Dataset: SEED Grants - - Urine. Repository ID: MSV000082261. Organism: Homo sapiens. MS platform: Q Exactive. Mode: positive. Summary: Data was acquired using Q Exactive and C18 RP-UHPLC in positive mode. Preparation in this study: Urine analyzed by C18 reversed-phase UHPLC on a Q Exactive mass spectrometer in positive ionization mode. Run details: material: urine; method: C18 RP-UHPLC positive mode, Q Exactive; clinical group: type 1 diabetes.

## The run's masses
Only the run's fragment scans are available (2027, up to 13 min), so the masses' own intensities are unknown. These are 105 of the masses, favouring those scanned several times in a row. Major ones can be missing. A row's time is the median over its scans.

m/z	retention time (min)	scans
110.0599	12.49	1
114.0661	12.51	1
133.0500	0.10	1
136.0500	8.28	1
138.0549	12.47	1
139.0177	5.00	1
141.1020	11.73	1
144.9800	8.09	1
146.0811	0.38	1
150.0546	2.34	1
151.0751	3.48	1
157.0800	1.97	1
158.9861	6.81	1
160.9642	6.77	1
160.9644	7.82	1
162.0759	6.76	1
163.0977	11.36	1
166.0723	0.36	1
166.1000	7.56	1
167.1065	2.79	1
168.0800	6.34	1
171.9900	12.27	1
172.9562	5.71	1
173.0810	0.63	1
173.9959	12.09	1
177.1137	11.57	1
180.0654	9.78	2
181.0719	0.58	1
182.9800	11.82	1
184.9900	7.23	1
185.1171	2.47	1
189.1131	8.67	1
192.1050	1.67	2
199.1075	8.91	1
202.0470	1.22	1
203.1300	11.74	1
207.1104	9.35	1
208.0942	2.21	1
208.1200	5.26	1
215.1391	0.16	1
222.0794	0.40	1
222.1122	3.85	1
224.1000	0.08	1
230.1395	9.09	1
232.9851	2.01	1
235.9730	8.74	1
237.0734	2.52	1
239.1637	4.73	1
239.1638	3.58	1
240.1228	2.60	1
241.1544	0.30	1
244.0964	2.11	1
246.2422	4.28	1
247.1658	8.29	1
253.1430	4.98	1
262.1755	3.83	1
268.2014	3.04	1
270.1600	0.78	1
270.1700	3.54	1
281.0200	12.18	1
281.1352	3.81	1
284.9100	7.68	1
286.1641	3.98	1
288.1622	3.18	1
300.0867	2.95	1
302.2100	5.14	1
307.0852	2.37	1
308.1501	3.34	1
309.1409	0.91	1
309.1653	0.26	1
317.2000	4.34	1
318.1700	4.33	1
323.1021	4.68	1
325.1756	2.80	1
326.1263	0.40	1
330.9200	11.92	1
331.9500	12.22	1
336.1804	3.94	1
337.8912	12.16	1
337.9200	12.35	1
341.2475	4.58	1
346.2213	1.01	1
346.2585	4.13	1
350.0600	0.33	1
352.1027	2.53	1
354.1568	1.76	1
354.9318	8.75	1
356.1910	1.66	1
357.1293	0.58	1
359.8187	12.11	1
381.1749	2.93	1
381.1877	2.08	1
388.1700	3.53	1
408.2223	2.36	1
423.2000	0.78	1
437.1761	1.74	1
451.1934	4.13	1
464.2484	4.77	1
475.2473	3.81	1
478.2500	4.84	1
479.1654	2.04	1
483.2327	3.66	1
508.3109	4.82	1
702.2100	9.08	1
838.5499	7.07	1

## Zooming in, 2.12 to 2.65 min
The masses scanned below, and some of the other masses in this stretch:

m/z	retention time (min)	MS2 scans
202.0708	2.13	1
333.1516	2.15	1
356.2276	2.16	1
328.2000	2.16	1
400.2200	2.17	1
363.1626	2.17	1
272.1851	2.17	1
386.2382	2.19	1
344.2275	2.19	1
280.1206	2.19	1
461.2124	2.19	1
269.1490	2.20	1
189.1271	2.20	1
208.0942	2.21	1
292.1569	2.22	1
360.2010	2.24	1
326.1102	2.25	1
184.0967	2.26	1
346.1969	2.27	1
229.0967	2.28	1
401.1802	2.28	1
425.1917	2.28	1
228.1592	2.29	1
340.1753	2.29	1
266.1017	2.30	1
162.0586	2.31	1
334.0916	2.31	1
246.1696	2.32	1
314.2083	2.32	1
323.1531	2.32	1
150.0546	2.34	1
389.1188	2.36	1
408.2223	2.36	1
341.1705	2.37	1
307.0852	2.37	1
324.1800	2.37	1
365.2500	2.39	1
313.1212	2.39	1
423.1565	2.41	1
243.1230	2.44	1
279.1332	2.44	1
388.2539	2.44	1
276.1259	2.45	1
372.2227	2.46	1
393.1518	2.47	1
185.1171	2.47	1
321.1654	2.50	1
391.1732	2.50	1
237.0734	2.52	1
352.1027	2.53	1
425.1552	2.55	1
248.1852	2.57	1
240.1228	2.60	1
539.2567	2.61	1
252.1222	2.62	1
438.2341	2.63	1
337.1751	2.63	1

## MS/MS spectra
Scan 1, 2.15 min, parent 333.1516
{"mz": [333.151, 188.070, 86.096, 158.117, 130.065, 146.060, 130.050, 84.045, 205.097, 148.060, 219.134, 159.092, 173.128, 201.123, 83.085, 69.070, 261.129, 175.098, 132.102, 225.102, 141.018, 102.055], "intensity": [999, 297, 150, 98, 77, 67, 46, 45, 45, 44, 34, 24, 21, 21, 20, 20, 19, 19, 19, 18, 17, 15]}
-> Fragments with one fitting formula: 158.117 C8H16NO2+, 132.102 C6H14NO2+, 130.065 C9H8N+, 130.050 C5H8NO3+, 102.055 C4H8NO2+, 86.096 C5H12N+, 84.045 C4H6NO+, 83.085 C6H11+, 69.070 C5H9+.

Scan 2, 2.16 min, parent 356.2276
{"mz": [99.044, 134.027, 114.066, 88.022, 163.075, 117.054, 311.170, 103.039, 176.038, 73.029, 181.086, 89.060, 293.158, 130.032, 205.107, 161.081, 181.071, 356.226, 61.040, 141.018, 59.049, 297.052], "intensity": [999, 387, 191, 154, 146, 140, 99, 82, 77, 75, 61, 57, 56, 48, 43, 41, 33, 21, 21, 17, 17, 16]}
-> Best ion formula, uncertain: C15H34NO8+. Estimated probability 0.68.
Fragment ions:
- 356.226: C15H34NO8+ precursor
- 311.170: C13H27O8+ (loss of C2H7N)
- 293.158: C13H25O7+
- 181.086: C10H13O3+
- 163.075: C10H11O2+
- 161.081: C7H13O4+
- 117.054: C5H9O3+
- 103.039: C4H7O3+
- 99.044: C5H7O2+
- 89.060: C4H9O2+
- 73.029: C3H5O2+

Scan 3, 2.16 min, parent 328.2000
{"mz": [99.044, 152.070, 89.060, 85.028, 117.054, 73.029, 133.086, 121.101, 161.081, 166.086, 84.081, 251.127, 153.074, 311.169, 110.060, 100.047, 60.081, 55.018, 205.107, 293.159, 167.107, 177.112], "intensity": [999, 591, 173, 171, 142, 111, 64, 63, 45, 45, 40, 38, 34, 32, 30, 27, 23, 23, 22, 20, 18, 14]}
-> Fragments with one fitting formula: 152.070 C8H10NO2+, 133.086 C6H13O3+, 121.101 C9H13+, 117.054 C5H9O3+, 99.044 C5H7O2+, 89.060 C4H9O2+, 85.028 C4H5O2+, 73.029 C3H5O2+.

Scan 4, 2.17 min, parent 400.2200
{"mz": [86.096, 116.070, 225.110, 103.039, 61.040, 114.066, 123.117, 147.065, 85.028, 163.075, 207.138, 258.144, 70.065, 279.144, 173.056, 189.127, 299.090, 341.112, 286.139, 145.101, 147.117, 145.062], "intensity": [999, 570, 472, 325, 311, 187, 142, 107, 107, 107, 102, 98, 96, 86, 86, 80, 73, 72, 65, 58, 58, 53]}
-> Likely magnesium adduct ion: MgC18H34NO7+. Estimated probability 0.54.

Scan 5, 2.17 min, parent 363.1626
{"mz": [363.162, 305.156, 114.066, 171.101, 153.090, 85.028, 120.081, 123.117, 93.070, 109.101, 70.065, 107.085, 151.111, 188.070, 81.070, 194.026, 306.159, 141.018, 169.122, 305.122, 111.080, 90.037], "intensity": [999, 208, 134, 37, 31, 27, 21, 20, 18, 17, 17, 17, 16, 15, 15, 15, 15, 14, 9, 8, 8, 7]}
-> Fragments with one fitting formula: 123.117 C9H15+, 120.081 C8H10N+, 114.066 C4H8N3O+, 109.101 C8H13+, 107.085 C8H11+, 93.070 C7H9+, 85.028 C4H5O2+, 81.070 C6H9+, 70.065 C4H8N+.

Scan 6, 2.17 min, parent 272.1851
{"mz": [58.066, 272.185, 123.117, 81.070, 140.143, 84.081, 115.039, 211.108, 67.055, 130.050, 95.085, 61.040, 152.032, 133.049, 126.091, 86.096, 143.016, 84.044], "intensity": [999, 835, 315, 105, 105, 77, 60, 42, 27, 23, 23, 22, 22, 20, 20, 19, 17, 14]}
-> Likely formula C14H25NO4 ([M+H]+, ion C14H26NO4+). Estimated probability 0.97. Likely class: Fatty Acyls.
Fragment ions:
- 272.185: C14H26NO4+ precursor
- 140.143: C9H18N+
- 123.117: C9H15+
- 115.039: C5H7O3+
- 84.081: C5H10N+
- 81.070: C6H9+
- 58.066: C3H8N+
Chance of each structure for C14H25NO4 [M+H]+:
- COC(=O)CCC(=O)OC1CC(C)(C)NC(C)(C)C1, p=0.25
- CC1(C)CC(OC(=O)CCCC(=O)O)CC(C)(C)N1, p=0.23
- CC(CC(=O)OC1CC(C)(C)NC(C)(C)C1)C(=O)O, p=0.04
- not listed, p=0.48

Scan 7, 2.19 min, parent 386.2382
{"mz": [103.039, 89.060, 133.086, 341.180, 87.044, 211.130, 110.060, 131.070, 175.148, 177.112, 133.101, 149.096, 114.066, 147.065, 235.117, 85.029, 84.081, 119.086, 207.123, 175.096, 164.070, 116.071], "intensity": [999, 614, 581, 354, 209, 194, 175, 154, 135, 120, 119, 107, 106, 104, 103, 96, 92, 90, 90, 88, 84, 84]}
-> Likely magnesium adduct ion: MgC18H36NO6+. Estimated probability 0.56.

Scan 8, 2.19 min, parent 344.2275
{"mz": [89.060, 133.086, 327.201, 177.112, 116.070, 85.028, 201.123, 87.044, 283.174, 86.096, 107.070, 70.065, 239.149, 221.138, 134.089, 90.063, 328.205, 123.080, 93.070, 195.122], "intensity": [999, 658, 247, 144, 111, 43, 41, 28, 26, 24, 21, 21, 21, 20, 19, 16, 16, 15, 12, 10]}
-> [M+NH4]+ of C14H30O8: heptaethylene glycol, OCCOCCOCCOCCOCCOCCOCCO. Estimated probability 0.96.
Fragment ions:
- 327.201: C14H31O8+ (loss of NH3)
- 177.112: C8H17O4+ (piece *CCOCCOCCOCCO)
- 133.086: C6H13O3+ (piece *CCOCCOCCO)
- 89.060: C4H9O2+ (piece *CCOCCO)
- 85.028: C4H5O2+
Chance of each structure for C14H30O8 [M+NH4]+:
- heptaethylene glycol, OCCOCCOCCOCCOCCOCCOCCO, p=0.96
- not listed, p=0.04

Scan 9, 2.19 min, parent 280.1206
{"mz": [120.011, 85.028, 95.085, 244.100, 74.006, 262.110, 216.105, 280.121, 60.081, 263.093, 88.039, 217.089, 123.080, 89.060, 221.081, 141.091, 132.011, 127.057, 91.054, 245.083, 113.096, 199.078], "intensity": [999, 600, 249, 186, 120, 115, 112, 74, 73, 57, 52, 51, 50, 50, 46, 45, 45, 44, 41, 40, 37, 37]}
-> Likely formula C11H21NO5S ([M+H]+, ion C11H22NO5S+). Estimated probability 0.89.
Fragment ions:
- 280.121: C11H22NO5S+ precursor
- 262.110: C11H20NO4S+ (loss of H2O)
- 244.100: C11H18NO3S+ (loss of 2 H2O)
- 217.089: C10H17O3S+ (loss of CH5NO2)
- 216.105: C10H18NO2S+ (loss of CH2O2 + H2O)
- 141.091: C8H13O2+
- 132.011: C4H6NO2S+
- 127.057: C7H11S+
- 123.080: C8H11O+
- 120.011: C3H6NO2S+
- 95.085: C7H11+
- 91.054: C7H7+
- 89.060: C4H9O2+
- 88.039: C3H6NO2+
- 85.028: C4H5O2+
- 74.006: C2H4NS+
- 60.081: C3H10N+
Chance of each structure for C11H21NO5S [M+H]+:
- CCCCCC(O)C(SCC(N)C(=O)O)C(=O)O (in silico), p=0.15
- not listed, p=0.85

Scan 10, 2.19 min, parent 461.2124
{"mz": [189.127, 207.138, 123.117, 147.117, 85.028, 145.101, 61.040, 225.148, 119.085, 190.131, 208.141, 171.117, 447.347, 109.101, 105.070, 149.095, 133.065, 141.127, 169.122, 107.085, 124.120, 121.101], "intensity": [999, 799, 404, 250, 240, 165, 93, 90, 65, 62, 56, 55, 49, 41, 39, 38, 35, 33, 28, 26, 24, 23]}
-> Formula candidates: C20H33N2O10+ 0.58. Assuming C20H33N2O10+: assigned ions: 225.148 C13H21O3+, 207.138 C13H19O2+, 189.127 C13H17O+, 171.117 C13H15+, 147.117 C11H15+, 145.101 C11H13+, 123.117 C9H15+, 119.085 C9H11+, 109.101 C8H13+, 85.028 C4H5O2+.

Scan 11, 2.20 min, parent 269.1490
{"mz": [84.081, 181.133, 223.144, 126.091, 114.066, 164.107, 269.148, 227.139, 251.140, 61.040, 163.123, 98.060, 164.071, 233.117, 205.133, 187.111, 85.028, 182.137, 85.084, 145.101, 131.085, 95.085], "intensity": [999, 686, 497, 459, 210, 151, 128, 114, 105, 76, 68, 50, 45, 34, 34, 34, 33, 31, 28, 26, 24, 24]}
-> Composition C13H21N2O4+; not identified further. Estimated probability 1.00. Likely class: Carboxylic acids and derivatives.
Fragment ions:
- 269.148: C13H21N2O4+ precursor
- 251.140: C13H19N2O3+ (loss of H2O)
- 227.139: C11H19N2O3+ (loss of C2H2O)
- 223.144: C12H19N2O2+ (loss of CH2O2)
- 181.133: C10H17N2O+ (loss of C3H4O3)
- 164.107: C10H14NO+
- 164.071: C9H10NO2+
- 163.123: C10H15N2+
- 126.091: C7H12NO+
- 98.060: C5H8NO+
- 84.081: C5H10N+

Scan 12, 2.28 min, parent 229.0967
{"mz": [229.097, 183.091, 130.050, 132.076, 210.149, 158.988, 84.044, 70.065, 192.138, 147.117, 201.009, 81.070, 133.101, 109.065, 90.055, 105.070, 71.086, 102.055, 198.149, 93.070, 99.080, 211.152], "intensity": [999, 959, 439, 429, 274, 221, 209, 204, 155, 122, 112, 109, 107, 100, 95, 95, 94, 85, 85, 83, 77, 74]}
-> Likely formula C13H12N2O2 ([M+H]+, ion C13H13N2O2+).

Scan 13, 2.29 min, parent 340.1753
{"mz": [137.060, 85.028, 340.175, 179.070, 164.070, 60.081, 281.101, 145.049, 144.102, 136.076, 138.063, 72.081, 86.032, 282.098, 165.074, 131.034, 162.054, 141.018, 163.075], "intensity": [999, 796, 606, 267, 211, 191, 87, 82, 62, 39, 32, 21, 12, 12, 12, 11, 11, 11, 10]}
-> Composition C17H26NO6+; not identified further. Estimated probability 0.99.
Fragment ions:
- 340.175: C17H26NO6+ precursor
- 281.101: C14H17O6+ (loss of C3H9N)
- 179.070: C10H11O3+
- 164.070: C9H10NO2+
- 145.049: C6H9O4+
- 144.102: C7H14NO2+
- 137.060: C8H9O2+
- 85.028: C4H5O2+
- 60.081: C3H10N+

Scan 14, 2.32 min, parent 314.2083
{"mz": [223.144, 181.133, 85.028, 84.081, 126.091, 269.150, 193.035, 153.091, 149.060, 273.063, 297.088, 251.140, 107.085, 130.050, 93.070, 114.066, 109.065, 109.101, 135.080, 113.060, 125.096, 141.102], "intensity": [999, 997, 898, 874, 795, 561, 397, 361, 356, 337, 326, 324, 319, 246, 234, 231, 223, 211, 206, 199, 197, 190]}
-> Neutral losses: C2H7N to 269.150. Fragments with one fitting formula: 141.102 C7H13N2O+, 135.080 C9H11O+, 130.050 C5H8NO3+, 126.091 C7H12NO+, 125.096 C8H13O+, 114.066 C4H8N3O+, 113.060 C6H9O2+, 109.101 C8H13+, 109.065 C7H9O+, 107.085 C8H11+, 93.070 C7H9+, 85.028 C4H5O2+, 84.081 C5H10N+.

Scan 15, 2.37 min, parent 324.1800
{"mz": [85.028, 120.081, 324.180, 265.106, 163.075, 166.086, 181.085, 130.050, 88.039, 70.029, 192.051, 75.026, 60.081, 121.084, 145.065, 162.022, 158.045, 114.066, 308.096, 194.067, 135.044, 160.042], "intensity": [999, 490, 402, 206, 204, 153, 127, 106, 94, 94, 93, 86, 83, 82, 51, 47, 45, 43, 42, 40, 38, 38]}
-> Best ion formula, uncertain: C17H26NO5+. Another ion of the same compound would help confirm this. Estimated probability 0.59.
Fragment ions:
- 324.180: C17H26NO5+ precursor
- 265.106: C14H17O5+ (loss of C3H9N)
- 181.085: C10H13O3+
- 166.086: C9H12NO2+
- 163.075: C10H11O2+
- 158.045: C6H8NO4+
- 145.065: C10H9O+
- 130.050: C5H8NO3+
- 120.081: C8H10N+
- 88.039: C3H6NO2+
- 85.028: C4H5O2+
- 70.029: C3H4NO+
- 60.081: C3H10N+

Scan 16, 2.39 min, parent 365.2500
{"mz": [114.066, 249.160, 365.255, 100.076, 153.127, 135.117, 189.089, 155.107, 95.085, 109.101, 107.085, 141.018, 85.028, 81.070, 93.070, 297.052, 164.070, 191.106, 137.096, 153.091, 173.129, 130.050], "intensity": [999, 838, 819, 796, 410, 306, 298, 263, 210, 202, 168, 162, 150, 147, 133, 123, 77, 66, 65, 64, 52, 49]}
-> Fragments with one fitting formula: 155.107 C9H15O2+, 153.127 C10H17O+, 153.091 C9H13O2+, 137.096 C9H13O+, 135.117 C10H15+, 114.066 C4H8N3O+, 109.101 C8H13+, 107.085 C8H11+, 100.076 C5H10NO+, 95.085 C7H11+, 93.070 C7H9+, 85.028 C4H5O2+, 81.070 C6H9+.

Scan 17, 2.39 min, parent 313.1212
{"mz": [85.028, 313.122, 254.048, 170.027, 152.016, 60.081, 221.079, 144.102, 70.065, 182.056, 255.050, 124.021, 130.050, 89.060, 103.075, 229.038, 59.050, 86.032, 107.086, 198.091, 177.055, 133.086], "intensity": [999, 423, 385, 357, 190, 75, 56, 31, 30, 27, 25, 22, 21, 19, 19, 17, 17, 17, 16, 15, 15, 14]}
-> Likely formula C14H20N2O4S ([M+H]+, ion C14H21N2O4S+). Estimated probability 0.84.
Fragment ions:
- 313.122: C14H21N2O4S+ precursor
- 254.048: C11H12NO4S+ (loss of C3H9N)
- 170.027: C7H8NO2S+
- 152.016: C7H6NOS+
- 85.028: C4H5O2+
- 60.081: C3H10N+
Chance of each structure for C14H20N2O4S [M+H]+:
- C[N+](C)(C)CC(CC(=O)[O-])OC(=O)c1cc(S)ccc1N (in silico), p=0.10
- C[N+](C)(C)CC(CC(=O)[O-])OC(=O)CSc1ccncc1 (in silico), p=0.05
- CSc1ncccc1C(=O)OC(CC(=O)[O-])C[N+](C)(C)C (in silico), p=0.03
- not listed, p=0.82

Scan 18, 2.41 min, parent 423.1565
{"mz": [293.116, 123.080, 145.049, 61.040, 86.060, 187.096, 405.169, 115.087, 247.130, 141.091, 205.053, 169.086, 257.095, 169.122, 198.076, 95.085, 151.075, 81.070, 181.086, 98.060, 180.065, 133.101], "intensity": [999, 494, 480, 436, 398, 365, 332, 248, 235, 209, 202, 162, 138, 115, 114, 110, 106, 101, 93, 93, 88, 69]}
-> Fragments with one fitting formula: 169.122 C10H17O2+, 141.091 C8H13O2+, 133.101 C10H13+, 123.080 C8H11O+, 115.087 C5H11N2O+, 98.060 C5H8NO+, 95.085 C7H11+, 86.060 C4H8NO+, 81.070 C6H9+.

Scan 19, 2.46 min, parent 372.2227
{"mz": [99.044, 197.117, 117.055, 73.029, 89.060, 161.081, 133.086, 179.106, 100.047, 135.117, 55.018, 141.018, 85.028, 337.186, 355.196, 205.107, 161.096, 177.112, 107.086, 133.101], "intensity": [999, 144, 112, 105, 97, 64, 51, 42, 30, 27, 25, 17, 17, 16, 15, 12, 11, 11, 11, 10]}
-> Likely formula C15H30O9 ([M+NH4]+, ion C15H34NO9+). Estimated probability 0.97.
Fragment ions:
- 197.117: C11H17O3+
- 179.106: C11H15O2+
- 161.081: C7H13O4+
- 133.086: C6H13O3+
- 117.055: C5H9O3+
- 99.044: C5H7O2+
- 89.060: C4H9O2+
- 73.029: C3H5O2+

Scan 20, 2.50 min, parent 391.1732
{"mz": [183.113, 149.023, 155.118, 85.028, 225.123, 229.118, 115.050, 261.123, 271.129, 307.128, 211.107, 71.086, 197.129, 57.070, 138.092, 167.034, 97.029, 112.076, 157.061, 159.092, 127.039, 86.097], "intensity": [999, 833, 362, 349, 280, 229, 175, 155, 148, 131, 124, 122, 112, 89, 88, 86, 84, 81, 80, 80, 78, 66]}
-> Fragments with one fitting formula: 159.092 C10H11N2+, 157.061 C6H9N2O3+, 155.118 C8H15N2O+, 138.092 C8H12NO+, 127.039 C6H7O3+, 115.050 C4H7N2O2+, 112.076 C6H10NO+, 97.029 C5H5O2+, 86.097 C5H12N+, 85.028 C4H5O2+, 71.086 C5H11+, 57.070 C4H9+.

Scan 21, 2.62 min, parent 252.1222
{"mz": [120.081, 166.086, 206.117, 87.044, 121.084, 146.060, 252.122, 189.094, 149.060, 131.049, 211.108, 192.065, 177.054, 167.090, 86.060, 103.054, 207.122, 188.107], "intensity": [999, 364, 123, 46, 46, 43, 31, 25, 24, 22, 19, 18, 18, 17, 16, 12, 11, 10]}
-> Likely formula C13H17NO4 ([M+H]+, ion C13H18NO4+). Estimated probability 0.99.
Fragment ions:
- 252.122: C13H18NO4+ precursor
- 206.117: C12H16NO2+ (loss of CH2O2)
- 166.086: C9H12NO2+ (loss of C4H6O2)
- 146.060: C9H8NO+
- 120.081: C8H10N+
- 87.044: C4H7O2+

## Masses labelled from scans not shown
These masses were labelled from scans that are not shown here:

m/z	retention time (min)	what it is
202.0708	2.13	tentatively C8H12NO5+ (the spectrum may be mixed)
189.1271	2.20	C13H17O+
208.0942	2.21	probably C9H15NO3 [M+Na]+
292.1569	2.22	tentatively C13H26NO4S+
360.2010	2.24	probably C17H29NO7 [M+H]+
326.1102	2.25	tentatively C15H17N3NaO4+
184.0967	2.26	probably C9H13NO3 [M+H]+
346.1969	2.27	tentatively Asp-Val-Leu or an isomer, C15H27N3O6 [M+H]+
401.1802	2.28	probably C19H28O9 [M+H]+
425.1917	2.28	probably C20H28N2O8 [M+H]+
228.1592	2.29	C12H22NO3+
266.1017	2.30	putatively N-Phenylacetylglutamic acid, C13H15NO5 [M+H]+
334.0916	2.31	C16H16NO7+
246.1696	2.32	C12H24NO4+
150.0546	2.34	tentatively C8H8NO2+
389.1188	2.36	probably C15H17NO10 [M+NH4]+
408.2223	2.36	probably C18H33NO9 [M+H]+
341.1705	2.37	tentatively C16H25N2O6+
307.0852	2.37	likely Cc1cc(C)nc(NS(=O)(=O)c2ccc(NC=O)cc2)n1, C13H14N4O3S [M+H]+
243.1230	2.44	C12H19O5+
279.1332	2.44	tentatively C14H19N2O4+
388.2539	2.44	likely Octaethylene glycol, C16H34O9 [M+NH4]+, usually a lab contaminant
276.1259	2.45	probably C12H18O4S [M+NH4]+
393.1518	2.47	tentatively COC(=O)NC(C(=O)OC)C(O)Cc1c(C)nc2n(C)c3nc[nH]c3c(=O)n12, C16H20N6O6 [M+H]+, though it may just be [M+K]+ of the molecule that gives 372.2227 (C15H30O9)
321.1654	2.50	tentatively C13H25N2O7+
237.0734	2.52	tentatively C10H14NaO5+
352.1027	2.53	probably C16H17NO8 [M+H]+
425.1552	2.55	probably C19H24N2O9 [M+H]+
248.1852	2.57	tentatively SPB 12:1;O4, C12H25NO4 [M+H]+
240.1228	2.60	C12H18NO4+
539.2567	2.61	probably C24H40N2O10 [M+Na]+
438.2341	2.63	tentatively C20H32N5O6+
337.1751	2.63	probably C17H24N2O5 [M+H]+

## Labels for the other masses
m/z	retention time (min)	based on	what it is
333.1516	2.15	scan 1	no label
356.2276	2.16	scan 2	tentatively C15H34NO8+
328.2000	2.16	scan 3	no label
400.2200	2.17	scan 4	probably a magnesium adduct ion
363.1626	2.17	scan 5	no label
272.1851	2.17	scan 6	probably C14H25NO4 [M+H]+
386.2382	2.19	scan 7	probably a magnesium adduct ion
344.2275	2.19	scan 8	heptaethylene glycol, C14H30O8 [M+NH4]+, usually a lab contaminant
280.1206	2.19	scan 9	probably C11H21NO5S [M+H]+
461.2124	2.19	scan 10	no label
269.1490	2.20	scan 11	C13H21N2O4+
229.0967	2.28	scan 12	probably C13H12N2O2 [M+H]+
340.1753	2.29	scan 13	C17H26NO6+
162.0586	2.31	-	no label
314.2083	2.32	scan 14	no label
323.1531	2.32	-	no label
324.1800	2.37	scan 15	tentatively C17H26NO5+
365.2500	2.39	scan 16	no label
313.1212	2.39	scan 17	probably C14H20N2O4S [M+H]+
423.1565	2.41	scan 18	no label
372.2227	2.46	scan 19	probably C15H30O9 [M+NH4]+
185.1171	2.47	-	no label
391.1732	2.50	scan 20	no label
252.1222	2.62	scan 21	probably C13H17NO4 [M+H]+